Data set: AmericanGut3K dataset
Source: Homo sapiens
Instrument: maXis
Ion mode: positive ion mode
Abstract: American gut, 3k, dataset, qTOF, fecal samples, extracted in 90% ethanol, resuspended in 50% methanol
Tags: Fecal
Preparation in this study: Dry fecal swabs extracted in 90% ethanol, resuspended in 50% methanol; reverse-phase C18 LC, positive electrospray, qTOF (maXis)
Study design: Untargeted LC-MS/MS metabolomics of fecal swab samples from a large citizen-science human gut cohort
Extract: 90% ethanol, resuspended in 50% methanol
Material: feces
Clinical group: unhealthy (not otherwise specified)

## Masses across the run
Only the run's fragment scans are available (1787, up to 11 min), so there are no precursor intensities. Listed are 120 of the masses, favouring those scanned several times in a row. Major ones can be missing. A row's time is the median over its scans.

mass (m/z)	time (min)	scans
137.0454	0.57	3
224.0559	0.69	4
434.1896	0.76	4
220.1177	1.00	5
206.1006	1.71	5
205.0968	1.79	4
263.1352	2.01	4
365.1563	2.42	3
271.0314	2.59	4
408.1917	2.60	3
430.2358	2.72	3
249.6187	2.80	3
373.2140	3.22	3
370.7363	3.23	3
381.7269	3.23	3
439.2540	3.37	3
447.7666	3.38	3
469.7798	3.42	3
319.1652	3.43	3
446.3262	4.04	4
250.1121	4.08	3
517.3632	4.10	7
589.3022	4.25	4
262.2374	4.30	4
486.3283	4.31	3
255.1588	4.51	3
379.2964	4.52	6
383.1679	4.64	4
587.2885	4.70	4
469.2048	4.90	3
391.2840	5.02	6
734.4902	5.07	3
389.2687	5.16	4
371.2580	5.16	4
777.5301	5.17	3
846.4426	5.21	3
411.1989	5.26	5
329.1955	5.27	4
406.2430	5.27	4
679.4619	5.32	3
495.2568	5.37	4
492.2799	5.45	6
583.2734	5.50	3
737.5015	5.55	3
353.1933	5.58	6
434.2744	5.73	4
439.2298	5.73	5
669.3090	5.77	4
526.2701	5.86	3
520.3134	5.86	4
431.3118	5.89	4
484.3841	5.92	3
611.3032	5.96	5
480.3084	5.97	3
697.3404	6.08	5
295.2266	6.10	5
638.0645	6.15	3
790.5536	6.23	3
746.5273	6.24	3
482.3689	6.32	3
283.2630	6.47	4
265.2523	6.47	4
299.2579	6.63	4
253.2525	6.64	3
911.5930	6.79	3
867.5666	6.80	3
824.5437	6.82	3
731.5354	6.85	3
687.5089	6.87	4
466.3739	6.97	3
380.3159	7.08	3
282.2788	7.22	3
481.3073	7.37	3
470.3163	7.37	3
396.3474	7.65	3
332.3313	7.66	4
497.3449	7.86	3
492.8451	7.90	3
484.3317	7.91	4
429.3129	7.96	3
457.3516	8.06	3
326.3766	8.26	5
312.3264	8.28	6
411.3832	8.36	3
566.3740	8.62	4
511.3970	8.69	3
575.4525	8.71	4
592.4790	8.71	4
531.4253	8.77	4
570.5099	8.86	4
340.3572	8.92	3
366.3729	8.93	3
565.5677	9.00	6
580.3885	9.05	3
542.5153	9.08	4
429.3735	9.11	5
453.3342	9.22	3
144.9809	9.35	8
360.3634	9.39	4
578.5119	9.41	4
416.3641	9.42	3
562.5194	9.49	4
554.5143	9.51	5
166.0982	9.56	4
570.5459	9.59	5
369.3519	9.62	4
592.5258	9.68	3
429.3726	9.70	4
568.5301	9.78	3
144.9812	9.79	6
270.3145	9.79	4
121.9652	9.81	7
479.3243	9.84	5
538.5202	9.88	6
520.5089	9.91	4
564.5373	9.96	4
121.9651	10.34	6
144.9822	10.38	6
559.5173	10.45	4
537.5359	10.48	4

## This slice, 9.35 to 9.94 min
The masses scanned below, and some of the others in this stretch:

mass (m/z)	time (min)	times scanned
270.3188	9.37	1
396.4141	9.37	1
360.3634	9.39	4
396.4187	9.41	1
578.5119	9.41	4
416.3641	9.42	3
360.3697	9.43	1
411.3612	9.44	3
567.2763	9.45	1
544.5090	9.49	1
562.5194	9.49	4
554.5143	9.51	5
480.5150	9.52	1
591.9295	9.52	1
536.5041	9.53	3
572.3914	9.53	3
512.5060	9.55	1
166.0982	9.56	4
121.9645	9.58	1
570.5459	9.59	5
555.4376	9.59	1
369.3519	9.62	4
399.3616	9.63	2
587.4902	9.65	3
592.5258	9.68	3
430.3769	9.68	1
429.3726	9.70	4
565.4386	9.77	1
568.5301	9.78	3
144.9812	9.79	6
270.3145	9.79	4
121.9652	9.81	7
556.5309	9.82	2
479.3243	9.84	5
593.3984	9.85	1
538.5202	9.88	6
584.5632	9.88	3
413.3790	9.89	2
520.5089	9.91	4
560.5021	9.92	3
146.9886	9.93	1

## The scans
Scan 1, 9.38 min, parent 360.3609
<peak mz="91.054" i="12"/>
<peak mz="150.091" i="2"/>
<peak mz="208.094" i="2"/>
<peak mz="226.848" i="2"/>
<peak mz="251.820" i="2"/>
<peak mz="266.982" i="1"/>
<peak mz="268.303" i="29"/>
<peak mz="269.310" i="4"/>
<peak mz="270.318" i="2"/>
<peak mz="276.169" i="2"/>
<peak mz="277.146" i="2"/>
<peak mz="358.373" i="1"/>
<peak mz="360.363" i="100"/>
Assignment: Best ion formula, uncertain: C25H46N+.

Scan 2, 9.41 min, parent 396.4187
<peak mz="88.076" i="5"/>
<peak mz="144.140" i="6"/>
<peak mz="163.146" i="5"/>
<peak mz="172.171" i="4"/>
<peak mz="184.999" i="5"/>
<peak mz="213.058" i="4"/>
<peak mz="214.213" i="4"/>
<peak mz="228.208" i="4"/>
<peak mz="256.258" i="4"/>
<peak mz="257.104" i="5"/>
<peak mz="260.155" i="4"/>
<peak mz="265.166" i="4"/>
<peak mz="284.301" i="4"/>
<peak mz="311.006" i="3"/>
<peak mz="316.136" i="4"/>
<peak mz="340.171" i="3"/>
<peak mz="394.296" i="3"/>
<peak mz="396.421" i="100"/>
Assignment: Best ion formula, uncertain: C26H54NO+. This scan alone may not settle the call.

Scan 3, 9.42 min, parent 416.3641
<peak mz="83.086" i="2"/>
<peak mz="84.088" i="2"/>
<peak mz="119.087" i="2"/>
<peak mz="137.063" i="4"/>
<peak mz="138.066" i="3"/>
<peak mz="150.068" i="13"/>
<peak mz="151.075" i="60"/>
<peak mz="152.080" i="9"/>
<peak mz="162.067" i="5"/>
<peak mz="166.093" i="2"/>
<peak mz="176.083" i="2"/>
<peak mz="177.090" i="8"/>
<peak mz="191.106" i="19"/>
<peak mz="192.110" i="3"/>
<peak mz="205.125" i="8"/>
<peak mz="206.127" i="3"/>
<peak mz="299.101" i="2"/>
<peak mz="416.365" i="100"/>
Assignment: Low-mass fragments fit 151.075 C9H11O2+. Tentative formulas, best first: C24H51NO2P+ 0.09. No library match.

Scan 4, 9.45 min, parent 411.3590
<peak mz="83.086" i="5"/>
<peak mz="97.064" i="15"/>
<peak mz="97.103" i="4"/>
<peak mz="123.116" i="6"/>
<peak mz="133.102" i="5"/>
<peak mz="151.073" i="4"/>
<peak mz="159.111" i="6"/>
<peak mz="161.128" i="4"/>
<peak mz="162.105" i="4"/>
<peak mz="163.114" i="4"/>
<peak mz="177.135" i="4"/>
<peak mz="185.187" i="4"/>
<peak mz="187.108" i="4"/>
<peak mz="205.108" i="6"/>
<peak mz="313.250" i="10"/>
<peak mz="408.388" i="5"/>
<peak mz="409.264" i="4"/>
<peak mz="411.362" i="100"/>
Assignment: Low-mass fragments fit 123.116 C9H15+. Tentative formulas, best first: C24H47N2O3+ 0.08. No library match.

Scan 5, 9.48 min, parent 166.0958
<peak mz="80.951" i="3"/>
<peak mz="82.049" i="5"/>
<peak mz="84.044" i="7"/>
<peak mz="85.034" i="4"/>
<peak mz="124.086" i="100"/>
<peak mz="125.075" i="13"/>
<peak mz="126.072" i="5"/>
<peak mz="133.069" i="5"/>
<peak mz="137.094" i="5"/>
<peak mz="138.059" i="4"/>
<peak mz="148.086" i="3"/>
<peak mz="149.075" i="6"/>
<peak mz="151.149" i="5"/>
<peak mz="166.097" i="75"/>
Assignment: Low-mass fragments fit 124.086 C6H10N3+, 84.044 C4H6NO+. No confident formula. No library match.

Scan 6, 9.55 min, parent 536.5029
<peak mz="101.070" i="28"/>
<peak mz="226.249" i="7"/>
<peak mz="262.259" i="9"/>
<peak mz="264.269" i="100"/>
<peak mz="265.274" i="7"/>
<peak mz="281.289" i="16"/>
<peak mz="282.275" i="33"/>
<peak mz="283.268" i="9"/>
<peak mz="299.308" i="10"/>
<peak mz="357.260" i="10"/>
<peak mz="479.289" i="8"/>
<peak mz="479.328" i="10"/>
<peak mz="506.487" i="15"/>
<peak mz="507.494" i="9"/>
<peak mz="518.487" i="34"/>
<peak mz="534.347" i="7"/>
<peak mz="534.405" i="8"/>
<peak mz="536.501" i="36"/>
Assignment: Ion formula C34H66NO3+; adduct and structure open.

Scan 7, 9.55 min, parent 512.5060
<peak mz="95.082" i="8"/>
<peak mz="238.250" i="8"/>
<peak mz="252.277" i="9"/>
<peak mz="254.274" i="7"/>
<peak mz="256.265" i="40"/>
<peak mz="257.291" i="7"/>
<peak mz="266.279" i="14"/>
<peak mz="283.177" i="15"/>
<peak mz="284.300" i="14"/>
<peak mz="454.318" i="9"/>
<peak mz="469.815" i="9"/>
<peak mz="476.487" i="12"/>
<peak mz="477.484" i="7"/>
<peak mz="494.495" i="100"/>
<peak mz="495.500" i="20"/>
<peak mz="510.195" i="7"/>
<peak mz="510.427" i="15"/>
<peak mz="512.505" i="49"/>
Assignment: Best ion formula, uncertain: C32H66NO3+.

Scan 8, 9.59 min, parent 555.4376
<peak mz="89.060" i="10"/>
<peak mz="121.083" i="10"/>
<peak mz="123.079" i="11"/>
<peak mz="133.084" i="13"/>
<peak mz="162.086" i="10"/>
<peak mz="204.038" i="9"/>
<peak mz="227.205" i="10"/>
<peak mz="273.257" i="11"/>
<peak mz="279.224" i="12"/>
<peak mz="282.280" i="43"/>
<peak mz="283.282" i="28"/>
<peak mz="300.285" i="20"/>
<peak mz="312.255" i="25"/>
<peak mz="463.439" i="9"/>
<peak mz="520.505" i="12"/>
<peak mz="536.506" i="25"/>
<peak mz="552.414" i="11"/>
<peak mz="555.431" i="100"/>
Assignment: Low-mass fragments fit 89.060 C4H9O2+. Possible markers: 89.060 (polyethylene glycol unit). No confident formula. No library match.

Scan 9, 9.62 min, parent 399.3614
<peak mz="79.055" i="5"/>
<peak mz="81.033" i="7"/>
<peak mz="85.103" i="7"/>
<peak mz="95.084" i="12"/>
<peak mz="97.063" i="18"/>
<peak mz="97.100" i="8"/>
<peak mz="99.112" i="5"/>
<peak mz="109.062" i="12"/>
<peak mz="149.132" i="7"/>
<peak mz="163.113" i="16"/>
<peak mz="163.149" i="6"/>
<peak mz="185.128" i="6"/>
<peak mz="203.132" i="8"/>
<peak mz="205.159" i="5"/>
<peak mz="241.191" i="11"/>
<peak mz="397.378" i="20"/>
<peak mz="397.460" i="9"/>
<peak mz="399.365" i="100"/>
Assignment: Low-mass fragments fit 149.132 C11H17+, 81.033 C5H5O+, 79.055 C6H7+. No confident formula. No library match.

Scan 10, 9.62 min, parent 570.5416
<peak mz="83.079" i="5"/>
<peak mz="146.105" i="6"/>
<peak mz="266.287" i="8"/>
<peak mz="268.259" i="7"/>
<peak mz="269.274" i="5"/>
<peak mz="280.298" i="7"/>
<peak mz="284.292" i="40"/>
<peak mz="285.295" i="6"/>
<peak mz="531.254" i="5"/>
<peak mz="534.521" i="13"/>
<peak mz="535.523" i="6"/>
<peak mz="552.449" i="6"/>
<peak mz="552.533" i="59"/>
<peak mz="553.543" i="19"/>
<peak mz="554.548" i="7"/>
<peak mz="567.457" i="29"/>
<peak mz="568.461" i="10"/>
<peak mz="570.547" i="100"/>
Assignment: Tentatively the lipid Cer 35:0;O3 (C35H71NO4, [M+H]+). This scan alone may not settle the call.
Peak formulas, by exact mass: m/z 280.298 C19H38N+; m/z 284.292 C18H38NO+; m/z 534.521 C35H68NO2+ (loss of 2 H2O); m/z 552.533 C35H70NO3+ (loss of H2O); m/z 570.547 C35H72NO4+ precursor

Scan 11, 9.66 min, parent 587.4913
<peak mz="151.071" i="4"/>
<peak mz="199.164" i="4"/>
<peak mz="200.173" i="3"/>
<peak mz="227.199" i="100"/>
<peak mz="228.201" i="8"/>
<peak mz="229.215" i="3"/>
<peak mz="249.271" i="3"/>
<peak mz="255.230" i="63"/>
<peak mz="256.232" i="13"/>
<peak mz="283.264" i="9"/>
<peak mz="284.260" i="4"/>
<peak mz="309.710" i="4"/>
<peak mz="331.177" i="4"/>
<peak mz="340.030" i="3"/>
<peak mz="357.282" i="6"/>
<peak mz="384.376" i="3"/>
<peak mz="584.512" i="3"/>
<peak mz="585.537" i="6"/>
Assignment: Best ion formula, uncertain: C34H67O7+. This scan alone may not settle the call.
Peak formulas, by exact mass: m/z 227.199 C14H27O2+; m/z 255.230 C16H31O2+

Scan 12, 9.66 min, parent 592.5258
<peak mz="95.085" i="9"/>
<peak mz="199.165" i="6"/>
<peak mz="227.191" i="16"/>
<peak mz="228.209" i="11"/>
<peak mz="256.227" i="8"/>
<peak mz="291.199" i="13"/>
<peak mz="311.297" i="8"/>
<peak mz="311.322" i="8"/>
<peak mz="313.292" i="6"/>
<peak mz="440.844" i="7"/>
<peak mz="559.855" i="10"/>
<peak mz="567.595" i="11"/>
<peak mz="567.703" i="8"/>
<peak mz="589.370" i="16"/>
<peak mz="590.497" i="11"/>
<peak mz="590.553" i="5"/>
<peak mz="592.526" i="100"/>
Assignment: Best ion formula, uncertain: C37H70NO4+. This scan alone may not settle the call.

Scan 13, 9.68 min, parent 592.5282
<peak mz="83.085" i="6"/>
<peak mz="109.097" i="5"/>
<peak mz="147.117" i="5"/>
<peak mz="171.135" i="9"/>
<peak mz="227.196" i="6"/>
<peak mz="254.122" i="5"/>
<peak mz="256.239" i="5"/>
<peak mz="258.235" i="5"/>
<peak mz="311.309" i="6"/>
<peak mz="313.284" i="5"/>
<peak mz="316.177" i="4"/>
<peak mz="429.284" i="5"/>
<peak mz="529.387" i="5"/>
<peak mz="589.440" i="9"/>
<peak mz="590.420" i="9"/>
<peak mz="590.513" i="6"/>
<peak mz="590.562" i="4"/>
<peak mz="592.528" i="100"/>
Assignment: Best ion formula, uncertain: C37H70NO4+. This scan alone may not settle the call.

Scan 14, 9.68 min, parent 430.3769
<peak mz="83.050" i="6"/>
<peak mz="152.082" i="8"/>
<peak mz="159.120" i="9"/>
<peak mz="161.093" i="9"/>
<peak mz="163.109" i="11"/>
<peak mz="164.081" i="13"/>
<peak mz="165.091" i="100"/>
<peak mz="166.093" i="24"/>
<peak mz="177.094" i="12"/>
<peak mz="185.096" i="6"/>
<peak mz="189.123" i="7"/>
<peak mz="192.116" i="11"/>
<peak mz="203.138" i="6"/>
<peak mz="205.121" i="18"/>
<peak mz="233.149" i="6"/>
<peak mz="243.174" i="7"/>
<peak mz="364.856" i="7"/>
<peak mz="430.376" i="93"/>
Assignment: Best ion formula, uncertain: C29H49O2+. What was isolated is the M+1 isotope of that ion.

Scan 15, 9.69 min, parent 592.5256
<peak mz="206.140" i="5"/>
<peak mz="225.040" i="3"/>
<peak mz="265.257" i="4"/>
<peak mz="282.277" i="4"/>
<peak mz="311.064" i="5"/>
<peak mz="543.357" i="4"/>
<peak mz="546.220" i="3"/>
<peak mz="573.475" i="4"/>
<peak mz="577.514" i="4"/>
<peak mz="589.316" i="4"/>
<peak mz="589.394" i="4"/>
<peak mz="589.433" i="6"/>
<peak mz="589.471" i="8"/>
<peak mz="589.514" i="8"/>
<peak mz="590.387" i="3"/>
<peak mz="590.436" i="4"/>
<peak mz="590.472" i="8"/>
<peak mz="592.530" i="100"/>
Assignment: Best ion formula, uncertain: C37H70NO4+. This scan alone may not settle the call.

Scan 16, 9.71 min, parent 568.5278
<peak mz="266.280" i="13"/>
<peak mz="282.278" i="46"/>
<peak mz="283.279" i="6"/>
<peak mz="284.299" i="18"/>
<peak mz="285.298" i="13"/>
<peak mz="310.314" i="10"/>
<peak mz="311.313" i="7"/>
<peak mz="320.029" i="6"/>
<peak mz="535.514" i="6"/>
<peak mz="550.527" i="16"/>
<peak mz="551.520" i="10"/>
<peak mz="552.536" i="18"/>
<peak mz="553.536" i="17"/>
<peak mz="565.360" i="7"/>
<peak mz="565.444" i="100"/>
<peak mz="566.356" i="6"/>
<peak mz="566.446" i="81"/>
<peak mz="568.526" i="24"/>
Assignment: Best ion formula, uncertain: C35H70NO4+. This scan alone may not settle the call. Some main peaks are unassigned, so the spectrum may be mixed.

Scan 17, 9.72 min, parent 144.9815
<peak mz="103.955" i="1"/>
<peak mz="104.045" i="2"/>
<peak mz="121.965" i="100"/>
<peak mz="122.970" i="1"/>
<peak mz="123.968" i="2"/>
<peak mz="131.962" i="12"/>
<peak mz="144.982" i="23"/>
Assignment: Likely inorganic or metal-containing ion.

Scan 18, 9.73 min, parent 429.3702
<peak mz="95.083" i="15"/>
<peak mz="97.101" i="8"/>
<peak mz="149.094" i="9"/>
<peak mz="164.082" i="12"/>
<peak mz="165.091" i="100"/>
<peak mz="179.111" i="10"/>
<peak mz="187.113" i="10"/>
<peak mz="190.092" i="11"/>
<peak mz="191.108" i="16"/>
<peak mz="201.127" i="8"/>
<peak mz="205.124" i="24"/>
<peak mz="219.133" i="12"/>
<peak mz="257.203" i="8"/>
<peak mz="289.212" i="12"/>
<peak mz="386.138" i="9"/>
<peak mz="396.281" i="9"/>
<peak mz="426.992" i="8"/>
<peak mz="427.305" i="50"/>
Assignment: Low-mass fragments fit 97.101 C7H13+. No confident formula. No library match.

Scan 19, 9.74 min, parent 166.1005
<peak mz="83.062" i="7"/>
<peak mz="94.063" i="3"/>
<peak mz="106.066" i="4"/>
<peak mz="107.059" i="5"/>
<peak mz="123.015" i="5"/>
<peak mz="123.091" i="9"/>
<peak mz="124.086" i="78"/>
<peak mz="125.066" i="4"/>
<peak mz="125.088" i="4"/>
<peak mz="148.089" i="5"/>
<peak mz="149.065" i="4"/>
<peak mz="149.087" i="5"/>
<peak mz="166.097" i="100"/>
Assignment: No confident formula. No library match.

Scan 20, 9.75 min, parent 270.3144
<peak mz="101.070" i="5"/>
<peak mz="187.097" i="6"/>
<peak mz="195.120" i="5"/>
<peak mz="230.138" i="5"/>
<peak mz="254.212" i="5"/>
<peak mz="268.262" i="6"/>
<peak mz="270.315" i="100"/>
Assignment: Best ion formula, uncertain: C18H40N+. This scan alone may not settle the call.

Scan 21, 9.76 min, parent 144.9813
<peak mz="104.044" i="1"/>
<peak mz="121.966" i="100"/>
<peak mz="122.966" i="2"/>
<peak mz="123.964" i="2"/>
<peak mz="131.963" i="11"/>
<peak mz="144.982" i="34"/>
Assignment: Likely inorganic or metal-containing ion.

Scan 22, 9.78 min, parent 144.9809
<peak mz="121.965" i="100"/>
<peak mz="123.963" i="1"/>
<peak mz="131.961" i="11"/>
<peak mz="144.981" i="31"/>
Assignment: Likely inorganic or metal-containing ion.

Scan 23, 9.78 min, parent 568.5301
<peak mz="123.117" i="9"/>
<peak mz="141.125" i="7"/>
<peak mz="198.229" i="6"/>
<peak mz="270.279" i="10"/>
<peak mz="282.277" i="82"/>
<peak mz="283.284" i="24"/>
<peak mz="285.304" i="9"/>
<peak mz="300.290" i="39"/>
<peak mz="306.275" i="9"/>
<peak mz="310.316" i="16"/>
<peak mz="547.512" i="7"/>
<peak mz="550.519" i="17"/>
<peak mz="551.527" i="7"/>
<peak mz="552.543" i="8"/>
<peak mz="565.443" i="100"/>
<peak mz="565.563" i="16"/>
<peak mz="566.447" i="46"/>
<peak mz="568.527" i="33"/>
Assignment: Ion formula C35H70NO4+; adduct and structure open. Some main peaks are unassigned, so the spectrum may be mixed.

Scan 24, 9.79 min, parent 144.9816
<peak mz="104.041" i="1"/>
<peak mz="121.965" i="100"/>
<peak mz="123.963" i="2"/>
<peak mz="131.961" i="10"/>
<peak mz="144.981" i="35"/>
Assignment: Likely inorganic or metal-containing ion.

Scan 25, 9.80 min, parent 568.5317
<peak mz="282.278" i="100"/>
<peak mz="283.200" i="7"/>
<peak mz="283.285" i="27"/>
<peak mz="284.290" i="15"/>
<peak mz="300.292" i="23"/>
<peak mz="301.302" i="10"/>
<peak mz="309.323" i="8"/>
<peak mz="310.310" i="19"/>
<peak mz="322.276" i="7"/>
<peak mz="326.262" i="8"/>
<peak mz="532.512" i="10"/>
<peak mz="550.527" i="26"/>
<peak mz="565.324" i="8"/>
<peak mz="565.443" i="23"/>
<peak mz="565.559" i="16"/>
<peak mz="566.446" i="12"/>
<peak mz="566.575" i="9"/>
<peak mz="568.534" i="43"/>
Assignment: Tentatively the lipid Cer 35:1;O3 (C35H69NO4, [M+H]+).

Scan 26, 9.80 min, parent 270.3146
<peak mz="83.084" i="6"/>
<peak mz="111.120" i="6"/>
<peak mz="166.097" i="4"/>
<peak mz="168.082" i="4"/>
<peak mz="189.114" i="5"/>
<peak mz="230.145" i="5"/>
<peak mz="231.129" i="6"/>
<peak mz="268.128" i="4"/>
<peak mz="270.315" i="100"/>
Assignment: Best ion formula, uncertain: C18H40N+.

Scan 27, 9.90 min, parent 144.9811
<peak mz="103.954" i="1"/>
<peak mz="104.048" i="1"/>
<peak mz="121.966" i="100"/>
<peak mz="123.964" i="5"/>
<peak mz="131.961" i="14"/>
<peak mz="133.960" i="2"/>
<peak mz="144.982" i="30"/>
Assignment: Likely inorganic or metal-containing ion.

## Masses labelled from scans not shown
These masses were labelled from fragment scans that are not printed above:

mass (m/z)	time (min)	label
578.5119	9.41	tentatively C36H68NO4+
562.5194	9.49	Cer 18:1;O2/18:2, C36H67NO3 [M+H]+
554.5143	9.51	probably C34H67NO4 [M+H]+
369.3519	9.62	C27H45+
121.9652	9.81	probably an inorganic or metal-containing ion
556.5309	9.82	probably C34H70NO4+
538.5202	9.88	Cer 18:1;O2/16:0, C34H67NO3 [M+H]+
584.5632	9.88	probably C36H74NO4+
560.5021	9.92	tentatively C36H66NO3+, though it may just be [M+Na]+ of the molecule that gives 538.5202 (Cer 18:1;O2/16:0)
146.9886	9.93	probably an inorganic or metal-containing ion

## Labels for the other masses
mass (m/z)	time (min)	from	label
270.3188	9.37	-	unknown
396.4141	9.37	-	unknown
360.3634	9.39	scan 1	tentatively C25H46N+
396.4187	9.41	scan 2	tentatively C26H54NO+
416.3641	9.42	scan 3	unknown
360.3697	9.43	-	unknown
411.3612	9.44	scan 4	unknown
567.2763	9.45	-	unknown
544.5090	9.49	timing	probably [M+H-H2O]+ of the molecule that gives 562.5194 (Cer 18:1;O2/18:2)
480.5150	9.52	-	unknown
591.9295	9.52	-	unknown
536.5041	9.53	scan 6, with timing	probably [M+H-H2O]+ of the molecule that gives 554.5143 (C34H67NO4)
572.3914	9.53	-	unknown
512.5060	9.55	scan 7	tentatively C32H66NO3+
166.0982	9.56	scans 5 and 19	unknown
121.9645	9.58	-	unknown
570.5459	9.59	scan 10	tentatively Cer 35:0;O3, C35H71NO4 [M+H]+
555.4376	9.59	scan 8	unknown
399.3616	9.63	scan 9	unknown
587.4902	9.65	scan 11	tentatively C34H67O7+
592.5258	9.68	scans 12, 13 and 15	tentatively C37H70NO4+
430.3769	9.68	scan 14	perhaps an isotope peak of C29H49O2+
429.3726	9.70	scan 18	unknown
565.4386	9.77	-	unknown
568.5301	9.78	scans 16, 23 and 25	tentatively Cer 35:1;O3, C35H69NO4 [M+H]+
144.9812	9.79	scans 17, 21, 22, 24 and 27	probably an inorganic or metal-containing ion
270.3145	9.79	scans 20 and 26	tentatively C18H40N+
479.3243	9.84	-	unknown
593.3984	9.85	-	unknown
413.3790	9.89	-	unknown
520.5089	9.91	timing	probably [M+H-H2O]+ of the molecule that gives 538.5202 (Cer 18:1;O2/16:0)

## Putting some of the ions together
- At 9.49 min, 2 masses probably come from one molecule, Cer 18:1;O2/18:2 (C36H67NO3): 562.5194 [M+H]+ and 544.5090 [M+H-H2O]+.
- At 9.51 min, 2 masses probably come from one molecule, C34H67NO4: 554.5143 [M+H]+ and 536.5041 [M+H-H2O]+.
- At 9.88 min, 2 masses probably come from one molecule, Cer 18:1;O2/16:0 (C34H67NO3): 538.5202 [M+H]+ and 520.5089 [M+H-H2O]+.